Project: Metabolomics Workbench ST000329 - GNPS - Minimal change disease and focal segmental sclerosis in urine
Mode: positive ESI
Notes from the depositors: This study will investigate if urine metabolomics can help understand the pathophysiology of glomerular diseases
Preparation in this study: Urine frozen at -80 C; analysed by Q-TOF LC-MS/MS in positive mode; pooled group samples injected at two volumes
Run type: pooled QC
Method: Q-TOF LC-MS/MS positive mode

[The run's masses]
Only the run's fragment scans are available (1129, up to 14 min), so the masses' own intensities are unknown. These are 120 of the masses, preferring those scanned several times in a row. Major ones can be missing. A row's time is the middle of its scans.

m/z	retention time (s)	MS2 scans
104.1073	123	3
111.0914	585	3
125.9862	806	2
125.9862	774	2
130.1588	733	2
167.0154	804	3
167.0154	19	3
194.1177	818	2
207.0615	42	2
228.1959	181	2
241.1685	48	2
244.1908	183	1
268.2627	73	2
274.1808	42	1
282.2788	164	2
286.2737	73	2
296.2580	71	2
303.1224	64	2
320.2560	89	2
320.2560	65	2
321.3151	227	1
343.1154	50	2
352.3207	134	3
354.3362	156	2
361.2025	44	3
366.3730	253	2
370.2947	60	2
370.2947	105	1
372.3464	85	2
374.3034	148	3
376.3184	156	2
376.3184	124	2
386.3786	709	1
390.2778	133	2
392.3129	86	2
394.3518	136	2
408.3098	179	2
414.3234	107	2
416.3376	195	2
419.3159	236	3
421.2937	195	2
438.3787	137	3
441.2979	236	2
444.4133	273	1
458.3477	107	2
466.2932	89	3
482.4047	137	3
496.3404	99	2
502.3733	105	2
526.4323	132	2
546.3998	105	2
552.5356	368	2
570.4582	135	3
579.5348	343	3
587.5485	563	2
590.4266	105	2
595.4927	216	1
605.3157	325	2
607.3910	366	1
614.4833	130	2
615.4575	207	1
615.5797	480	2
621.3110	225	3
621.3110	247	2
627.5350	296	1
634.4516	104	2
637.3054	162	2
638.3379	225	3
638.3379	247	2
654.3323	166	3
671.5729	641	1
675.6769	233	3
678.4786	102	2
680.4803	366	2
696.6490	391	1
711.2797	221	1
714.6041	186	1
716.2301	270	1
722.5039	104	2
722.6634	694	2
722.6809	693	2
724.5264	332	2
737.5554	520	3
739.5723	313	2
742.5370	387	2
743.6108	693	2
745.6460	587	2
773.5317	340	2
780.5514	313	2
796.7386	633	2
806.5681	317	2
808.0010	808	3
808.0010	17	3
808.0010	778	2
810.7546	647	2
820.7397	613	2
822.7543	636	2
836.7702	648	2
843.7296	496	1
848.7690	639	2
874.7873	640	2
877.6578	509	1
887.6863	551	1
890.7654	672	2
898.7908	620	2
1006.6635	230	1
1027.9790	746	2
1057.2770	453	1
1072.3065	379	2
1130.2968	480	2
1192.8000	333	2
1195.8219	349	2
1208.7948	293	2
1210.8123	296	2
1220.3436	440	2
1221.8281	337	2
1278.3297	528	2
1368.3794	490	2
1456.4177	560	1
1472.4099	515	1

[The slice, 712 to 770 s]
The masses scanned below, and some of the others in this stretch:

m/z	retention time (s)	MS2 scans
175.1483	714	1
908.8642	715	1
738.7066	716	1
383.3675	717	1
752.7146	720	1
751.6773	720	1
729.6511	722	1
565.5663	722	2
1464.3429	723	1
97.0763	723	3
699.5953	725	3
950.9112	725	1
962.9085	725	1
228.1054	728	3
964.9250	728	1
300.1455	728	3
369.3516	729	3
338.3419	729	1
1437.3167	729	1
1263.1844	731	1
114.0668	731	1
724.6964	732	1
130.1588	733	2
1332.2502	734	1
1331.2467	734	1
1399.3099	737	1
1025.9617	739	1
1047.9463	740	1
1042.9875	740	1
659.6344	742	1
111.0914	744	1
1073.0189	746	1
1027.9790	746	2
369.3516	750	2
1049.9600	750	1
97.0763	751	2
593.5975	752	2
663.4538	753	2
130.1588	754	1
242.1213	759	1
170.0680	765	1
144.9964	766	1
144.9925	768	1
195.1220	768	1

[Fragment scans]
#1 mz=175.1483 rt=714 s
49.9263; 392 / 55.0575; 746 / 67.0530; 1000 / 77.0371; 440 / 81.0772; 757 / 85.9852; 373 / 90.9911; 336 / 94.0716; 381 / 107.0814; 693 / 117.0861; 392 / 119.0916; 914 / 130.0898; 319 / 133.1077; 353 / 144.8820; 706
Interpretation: The ion is C13H19+. A better scan would help confirm this. Some main peaks are unassigned, so the spectrum may be mixed.

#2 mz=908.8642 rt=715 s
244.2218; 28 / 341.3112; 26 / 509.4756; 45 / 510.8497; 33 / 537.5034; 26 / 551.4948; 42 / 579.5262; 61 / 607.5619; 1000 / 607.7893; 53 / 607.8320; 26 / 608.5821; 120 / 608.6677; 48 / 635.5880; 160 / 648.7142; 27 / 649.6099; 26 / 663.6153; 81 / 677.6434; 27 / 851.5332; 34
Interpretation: Level 3: TG 54:0 | C57H110O6 | [M+NH4]+.
Fragment ions:
607.5619 = C39H75O4+
608.6677 = C41H86NO+

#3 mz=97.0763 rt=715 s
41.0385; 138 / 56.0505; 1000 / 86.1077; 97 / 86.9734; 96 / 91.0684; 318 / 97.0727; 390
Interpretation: Ion formula probably C5H9N2+.

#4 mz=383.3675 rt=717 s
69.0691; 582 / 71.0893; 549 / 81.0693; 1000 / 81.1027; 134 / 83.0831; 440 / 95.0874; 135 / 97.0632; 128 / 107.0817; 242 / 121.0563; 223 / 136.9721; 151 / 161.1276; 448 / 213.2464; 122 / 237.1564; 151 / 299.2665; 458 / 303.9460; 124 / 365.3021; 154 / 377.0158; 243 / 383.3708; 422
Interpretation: Ion formula probably C28H47+. Some main peaks are unassigned, so the spectrum may be mixed.

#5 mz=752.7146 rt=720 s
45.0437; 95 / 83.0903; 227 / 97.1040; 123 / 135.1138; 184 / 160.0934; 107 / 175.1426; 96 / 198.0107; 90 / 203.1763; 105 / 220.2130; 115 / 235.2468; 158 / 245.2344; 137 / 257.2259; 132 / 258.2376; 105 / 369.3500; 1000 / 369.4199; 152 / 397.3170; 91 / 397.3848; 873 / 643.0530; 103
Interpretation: Ion formula probably C47H94NO5+. A better scan would help confirm this.

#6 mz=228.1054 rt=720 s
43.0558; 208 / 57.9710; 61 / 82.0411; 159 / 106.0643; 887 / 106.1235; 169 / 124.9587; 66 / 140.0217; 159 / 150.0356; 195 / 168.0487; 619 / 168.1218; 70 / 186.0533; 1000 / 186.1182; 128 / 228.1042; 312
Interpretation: The ion is C11H18NO2S+. A better scan would help confirm this.

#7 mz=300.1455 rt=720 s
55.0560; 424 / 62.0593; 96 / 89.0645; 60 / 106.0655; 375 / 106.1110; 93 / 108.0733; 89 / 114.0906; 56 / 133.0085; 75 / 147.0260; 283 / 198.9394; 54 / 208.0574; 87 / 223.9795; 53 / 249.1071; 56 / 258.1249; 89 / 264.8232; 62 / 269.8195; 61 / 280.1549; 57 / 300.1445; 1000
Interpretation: By mass alone: 106.0655 C7H8N+, 62.0593 C2H8NO+. Formula: undetermined. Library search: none.

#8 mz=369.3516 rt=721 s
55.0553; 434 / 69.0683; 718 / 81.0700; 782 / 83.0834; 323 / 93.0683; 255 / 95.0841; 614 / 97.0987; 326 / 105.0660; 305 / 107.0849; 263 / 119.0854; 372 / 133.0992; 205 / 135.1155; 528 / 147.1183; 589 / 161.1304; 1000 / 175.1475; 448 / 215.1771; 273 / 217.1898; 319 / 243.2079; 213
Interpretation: The ion is C27H45+. A better scan would help confirm this. Some main peaks are unassigned, so the spectrum may be mixed.

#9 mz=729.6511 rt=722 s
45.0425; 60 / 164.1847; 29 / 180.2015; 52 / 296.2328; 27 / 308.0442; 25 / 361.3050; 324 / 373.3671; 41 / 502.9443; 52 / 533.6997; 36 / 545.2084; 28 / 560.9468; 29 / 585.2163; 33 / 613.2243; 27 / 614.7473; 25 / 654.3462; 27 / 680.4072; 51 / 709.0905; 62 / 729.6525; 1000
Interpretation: Ion formula probably C49H86NaO2+. Another ion of the same compound would help confirm this.

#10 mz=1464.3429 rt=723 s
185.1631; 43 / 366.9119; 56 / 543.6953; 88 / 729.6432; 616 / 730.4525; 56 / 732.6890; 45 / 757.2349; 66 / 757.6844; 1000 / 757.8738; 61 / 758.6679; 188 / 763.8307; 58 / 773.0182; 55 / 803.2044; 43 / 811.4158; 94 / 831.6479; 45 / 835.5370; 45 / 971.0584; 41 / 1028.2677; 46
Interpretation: Ion formula probably C100H176NaO4+. Another ion of the same compound would help confirm this. Some main peaks are unassigned, so the spectrum may be mixed.

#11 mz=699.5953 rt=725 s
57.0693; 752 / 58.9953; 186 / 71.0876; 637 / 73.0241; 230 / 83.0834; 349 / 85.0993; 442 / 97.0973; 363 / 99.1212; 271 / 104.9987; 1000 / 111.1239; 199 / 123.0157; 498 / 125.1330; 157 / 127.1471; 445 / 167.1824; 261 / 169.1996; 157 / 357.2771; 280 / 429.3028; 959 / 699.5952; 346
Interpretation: Ion formula probably C42H83O5S+. A better scan would help confirm this. Some main peaks are unassigned, so the spectrum may be mixed.

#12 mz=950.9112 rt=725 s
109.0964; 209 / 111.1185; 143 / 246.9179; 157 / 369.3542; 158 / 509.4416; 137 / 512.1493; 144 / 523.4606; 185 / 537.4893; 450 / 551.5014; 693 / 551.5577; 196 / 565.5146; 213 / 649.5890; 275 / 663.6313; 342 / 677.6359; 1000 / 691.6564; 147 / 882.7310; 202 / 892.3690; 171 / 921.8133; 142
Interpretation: Lipid: TG 57:0 (C60H116O6, [M+NH4]+).
Fragment ions:
551.5014 = C35H67O4+
565.5146 = C36H69O4+
691.6564 = C45H87O4+

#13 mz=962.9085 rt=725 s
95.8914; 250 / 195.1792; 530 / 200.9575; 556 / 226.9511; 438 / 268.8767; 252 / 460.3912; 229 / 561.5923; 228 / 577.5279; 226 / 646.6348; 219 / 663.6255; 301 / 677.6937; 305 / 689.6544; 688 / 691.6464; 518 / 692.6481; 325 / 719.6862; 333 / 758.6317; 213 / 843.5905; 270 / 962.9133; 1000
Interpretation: Ion formula probably C61H120NO6+.

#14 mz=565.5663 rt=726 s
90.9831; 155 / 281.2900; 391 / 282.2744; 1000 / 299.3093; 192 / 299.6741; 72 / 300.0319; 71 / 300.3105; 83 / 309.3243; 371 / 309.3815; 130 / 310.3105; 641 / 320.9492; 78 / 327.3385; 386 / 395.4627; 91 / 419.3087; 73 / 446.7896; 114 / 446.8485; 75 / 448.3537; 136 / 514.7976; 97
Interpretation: Ion formula probably C36H73N2O2+. A better scan would help confirm this. Some main peaks are unassigned, so the spectrum may be mixed.

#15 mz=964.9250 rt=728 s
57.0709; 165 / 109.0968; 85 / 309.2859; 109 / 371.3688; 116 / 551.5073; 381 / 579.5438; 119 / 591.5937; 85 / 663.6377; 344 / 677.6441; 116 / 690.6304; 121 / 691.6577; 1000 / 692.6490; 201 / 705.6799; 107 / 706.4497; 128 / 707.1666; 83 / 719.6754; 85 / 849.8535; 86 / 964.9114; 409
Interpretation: The ion is C61H122NO6+.

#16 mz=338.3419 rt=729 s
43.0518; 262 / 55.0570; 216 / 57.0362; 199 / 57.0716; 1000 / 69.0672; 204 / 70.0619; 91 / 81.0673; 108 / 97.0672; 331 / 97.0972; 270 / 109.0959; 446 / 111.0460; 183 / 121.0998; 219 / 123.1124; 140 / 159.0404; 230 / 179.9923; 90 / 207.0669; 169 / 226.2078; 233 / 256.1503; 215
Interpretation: Ion formula probably C22H44NO+. Some main peaks are unassigned, so the spectrum may be mixed.

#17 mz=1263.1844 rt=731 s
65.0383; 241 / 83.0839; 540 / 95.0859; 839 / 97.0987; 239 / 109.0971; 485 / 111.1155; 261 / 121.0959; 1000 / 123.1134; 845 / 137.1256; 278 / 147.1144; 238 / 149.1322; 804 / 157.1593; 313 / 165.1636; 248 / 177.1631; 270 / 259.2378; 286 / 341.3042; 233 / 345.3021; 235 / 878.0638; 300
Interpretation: By mass alone: 165.1636 C12H21+, 149.1322 C11H17+, 121.0959 C4H13N2O2+, 111.1155 C8H15+, 95.0859 C7H11+, 65.0383 C5H5+. Formula: undetermined. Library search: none.

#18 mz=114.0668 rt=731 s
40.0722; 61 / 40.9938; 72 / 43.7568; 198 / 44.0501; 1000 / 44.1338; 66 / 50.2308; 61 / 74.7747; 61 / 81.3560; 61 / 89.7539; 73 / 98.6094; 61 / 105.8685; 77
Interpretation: Ion formula probably C4H8N3O+.
Fragment ions:
44.0501 = C2H6N+ (loss of C2H2N2O)
Structure candidates for C4H7N3O [M+H]+, most likely first:
Creatinine, CN1CC(=O)NC1=N, p=0.37
none of these, p=0.63

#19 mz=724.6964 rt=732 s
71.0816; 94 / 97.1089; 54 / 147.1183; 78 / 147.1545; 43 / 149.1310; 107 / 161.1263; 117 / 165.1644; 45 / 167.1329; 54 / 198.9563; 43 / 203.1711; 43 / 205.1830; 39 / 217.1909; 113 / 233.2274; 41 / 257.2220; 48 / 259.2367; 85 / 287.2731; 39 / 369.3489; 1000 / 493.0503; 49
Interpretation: Level 3: CE 22:1 | C49H86O2 | [M+NH4]+.
Fragment ions:
149.1310 = C11H17+
369.3489 = C27H45+

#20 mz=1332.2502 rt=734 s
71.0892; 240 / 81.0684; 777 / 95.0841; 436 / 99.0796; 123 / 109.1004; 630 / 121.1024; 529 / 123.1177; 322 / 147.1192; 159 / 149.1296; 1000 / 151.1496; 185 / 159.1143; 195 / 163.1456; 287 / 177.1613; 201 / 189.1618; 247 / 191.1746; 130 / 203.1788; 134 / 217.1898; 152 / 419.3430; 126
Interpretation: By mass alone: 109.1004 C8H13+. Formula: undetermined. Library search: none.

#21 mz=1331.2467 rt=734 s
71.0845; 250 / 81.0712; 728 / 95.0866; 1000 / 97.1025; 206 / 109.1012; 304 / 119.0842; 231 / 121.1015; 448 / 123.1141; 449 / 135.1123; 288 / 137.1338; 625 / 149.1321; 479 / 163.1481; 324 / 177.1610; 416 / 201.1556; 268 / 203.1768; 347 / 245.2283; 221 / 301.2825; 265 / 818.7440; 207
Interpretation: By mass alone: 163.1481 C12H19+, 149.1321 C11H17+, 135.1123 C5H15N2O2+, 121.1015 C9H13+, 119.0842 C9H11+, 109.1012 C8H13+, 71.0845 C5H11+. Formula: undetermined. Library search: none.

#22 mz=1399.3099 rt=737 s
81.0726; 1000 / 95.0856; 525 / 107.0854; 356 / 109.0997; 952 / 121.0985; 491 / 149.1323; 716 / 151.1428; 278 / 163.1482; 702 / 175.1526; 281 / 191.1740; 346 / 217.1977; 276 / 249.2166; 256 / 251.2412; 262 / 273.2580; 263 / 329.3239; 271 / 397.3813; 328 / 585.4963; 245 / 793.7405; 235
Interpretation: By mass alone: 163.1482 C12H19+, 149.1323 C11H17+, 107.0854 C8H11+, 95.0856 C7H11+. Formula: undetermined. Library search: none.

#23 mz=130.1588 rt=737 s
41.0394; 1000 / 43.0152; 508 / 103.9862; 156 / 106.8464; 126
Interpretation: The ion is C8H20N+.

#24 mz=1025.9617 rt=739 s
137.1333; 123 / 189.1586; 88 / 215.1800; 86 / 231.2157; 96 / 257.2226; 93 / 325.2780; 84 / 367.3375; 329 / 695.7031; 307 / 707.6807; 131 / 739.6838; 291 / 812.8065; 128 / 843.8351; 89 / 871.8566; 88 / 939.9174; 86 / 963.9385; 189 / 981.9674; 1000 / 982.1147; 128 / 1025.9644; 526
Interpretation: Mass differences fit CO2 to 981.9674. Formula: undetermined. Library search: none.

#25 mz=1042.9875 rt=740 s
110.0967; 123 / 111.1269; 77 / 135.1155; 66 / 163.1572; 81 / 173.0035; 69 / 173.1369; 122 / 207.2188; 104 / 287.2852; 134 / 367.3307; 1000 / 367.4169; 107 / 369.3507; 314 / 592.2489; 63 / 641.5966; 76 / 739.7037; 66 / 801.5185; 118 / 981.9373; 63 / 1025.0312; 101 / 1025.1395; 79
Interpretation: By mass alone: 135.1155 C10H15+, 110.0967 C7H12N+. Formula: undetermined. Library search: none.

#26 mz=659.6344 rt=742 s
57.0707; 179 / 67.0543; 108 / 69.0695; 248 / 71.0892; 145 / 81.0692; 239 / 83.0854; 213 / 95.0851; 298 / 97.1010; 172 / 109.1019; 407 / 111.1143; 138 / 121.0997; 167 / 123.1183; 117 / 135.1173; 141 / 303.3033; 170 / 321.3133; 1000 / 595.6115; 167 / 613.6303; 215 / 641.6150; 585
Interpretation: C44H83O3+; most likely C44H82O3 as [M+H]+. No structure assigned. A better scan would help confirm this.
Fragment ions:
67.0543 = C5H7+
69.0695 = C5H9+
81.0692 = C6H9+
83.0854 = C6H11+
95.0851 = C7H11+
97.1010 = C7H13+
121.0997 = C9H13+
135.1173 = C10H15+
303.3033 = C22H39+
321.3133 = C22H41O+
Structure candidates for C44H82O3 [M+H]+, most likely first:
[(Z)-docos-13-enoyl] (Z)-docos-13-enoate, CCCCCCCCC=CCCCCCCCCCCCC(=O)OC(=O)CCCCCCCCCCCC=CCCCCCCCC, p=0.23
none of these, p=0.77

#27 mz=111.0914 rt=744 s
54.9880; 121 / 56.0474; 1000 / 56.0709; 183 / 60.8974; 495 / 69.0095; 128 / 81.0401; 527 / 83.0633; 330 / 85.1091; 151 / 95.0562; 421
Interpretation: The ion is C6H11N2+. Some main peaks are unassigned, so the spectrum may be mixed.

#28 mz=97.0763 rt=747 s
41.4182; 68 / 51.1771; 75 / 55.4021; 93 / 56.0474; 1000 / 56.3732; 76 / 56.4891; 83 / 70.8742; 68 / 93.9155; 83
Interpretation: The ion is C5H9N2+. A better scan would help confirm this. Some main peaks are unassigned, so the spectrum may be mixed.

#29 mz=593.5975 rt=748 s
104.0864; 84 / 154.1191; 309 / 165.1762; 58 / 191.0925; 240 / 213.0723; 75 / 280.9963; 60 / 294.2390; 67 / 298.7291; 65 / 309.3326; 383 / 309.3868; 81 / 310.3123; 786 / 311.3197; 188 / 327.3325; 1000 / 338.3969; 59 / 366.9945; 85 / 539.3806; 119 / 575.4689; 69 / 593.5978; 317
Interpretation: C38H77N2O2+; most likely C38H76N2O2 as [M+H]+. No structure assigned. Some main peaks are unassigned, so the spectrum may be mixed.

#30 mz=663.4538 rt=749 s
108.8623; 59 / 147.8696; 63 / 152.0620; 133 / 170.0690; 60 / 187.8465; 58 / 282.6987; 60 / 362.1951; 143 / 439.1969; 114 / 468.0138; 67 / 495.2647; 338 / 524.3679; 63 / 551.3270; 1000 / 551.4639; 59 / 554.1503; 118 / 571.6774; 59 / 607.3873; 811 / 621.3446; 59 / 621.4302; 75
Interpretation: Tentatively Tris(2,4-di-tert-butylphenyl)phosphate, CC(C)(C)c1ccc(OP(=O)(Oc2ccc(C(C)(C)C)cc2C(C)(C)C)Oc2ccc(C(C)(C)C)cc2C(C)(C)C)c(C(C)(C)C)c1 or a related isomer (C42H63O4P, [M+H]+). A better scan would help confirm this.
Fragment ions:
152.0620 = C12H8+•
495.2647 = C30H40O4P+ (loss of C12H24)
551.3270 = C34H48O4P+ (loss of C8H16)
607.3873 = C38H56O4P+ (loss of C4H8)
Structure candidates for C42H63O4P [M+H]+, most likely first:
Tris(2,4-di-tert-butylphenyl)phosphate, CC(C)(C)c1ccc(OP(=O)(Oc2ccc(C(C)(C)C)cc2C(C)(C)C)Oc2ccc(C(C)(C)C)cc2C(C)(C)C)c(C(C)(C)C)c1, p=0.40
none of these, p=0.60

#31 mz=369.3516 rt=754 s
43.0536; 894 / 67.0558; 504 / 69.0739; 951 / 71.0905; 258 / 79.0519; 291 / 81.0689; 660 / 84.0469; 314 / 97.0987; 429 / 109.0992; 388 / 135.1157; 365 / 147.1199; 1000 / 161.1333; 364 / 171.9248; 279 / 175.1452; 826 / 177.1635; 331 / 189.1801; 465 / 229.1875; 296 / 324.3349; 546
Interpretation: The ion is C27H45+. A better scan would help confirm this. Some main peaks are unassigned, so the spectrum may be mixed.

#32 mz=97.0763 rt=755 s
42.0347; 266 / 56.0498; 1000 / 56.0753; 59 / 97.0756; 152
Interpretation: The ion is C5H9N2+.
Fragment ions:
56.0498 = C3H6N+ (loss of C2H3N)
97.0756 = C5H9N2+ precursor

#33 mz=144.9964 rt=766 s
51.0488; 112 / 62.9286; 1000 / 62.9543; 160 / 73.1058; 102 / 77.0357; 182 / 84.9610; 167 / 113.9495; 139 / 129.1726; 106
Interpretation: Likely inorganic or metal-containing ion.

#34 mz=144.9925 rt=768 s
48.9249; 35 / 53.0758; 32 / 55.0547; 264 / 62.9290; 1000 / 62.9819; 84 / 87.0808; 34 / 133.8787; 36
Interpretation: Likely inorganic or metal-containing ion.

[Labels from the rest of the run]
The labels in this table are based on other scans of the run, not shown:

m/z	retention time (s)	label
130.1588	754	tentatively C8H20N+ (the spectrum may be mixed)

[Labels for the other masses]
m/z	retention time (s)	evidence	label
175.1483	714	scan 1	probably C13H19+ (the spectrum may be mixed)
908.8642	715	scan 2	TG 54:0, C57H110O6 [M+NH4]+
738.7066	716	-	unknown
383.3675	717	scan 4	tentatively C28H47+ (the spectrum may be mixed)
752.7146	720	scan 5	tentatively C47H94NO5+
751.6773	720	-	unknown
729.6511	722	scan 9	tentatively C49H86NaO2+
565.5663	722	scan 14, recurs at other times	tentatively C36H73N2O2+ (the spectrum may be mixed) (perhaps background, or a peak's tail)
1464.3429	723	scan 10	tentatively C100H176NaO4+ (the spectrum may be mixed)
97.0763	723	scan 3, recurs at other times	tentatively C5H9N2+ (perhaps background, or a peak's tail)
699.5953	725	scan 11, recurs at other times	tentatively C42H83O5S+ (the spectrum may be mixed) (perhaps background, or a peak's tail)
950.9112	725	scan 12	TG 57:0, C60H116O6 [M+NH4]+
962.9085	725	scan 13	tentatively C61H120NO6+
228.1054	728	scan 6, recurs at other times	probably C11H18NO2S+ (perhaps background, or a peak's tail)
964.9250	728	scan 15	probably C61H122NO6+
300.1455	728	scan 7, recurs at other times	unknown (perhaps background, or a peak's tail)
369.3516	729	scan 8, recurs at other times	probably C27H45+ (the spectrum may be mixed) (perhaps background, or a peak's tail)
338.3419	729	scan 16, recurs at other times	tentatively C22H44NO+ (the spectrum may be mixed) (perhaps background, or a peak's tail)
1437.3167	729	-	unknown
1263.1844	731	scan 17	unknown
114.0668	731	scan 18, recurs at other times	tentatively C4H8N3O+ (perhaps background, or a peak's tail)
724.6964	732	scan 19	CE 22:1, C49H86O2 [M+NH4]+
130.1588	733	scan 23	probably C8H20N+
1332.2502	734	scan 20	unknown
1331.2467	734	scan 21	unknown
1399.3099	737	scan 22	unknown
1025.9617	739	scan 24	unknown
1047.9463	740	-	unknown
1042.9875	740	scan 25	unknown
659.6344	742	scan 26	probably C44H82O3 [M+H]+
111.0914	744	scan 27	probably C6H11N2+ (the spectrum may be mixed)
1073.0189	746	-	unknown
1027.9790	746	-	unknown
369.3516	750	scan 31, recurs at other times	probably C27H45+ (the spectrum may be mixed) (perhaps background, or a peak's tail)
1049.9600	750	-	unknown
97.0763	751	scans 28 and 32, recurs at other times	probably C5H9N2+ (the spectrum may be mixed) (perhaps background, or a peak's tail)
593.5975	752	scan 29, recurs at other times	probably C38H76N2O2 [M+H]+ (the spectrum may be mixed) (perhaps background, or a peak's tail)
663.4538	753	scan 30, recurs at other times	tentatively Tris(2,4-di-tert-butylphenyl)phosphate or an isomer, C42H63O4P [M+H]+, usually a lab contaminant (perhaps background, or a peak's tail)
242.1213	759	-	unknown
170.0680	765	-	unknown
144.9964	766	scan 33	probably an inorganic or metal-containing ion
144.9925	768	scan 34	probably an inorganic or metal-containing ion
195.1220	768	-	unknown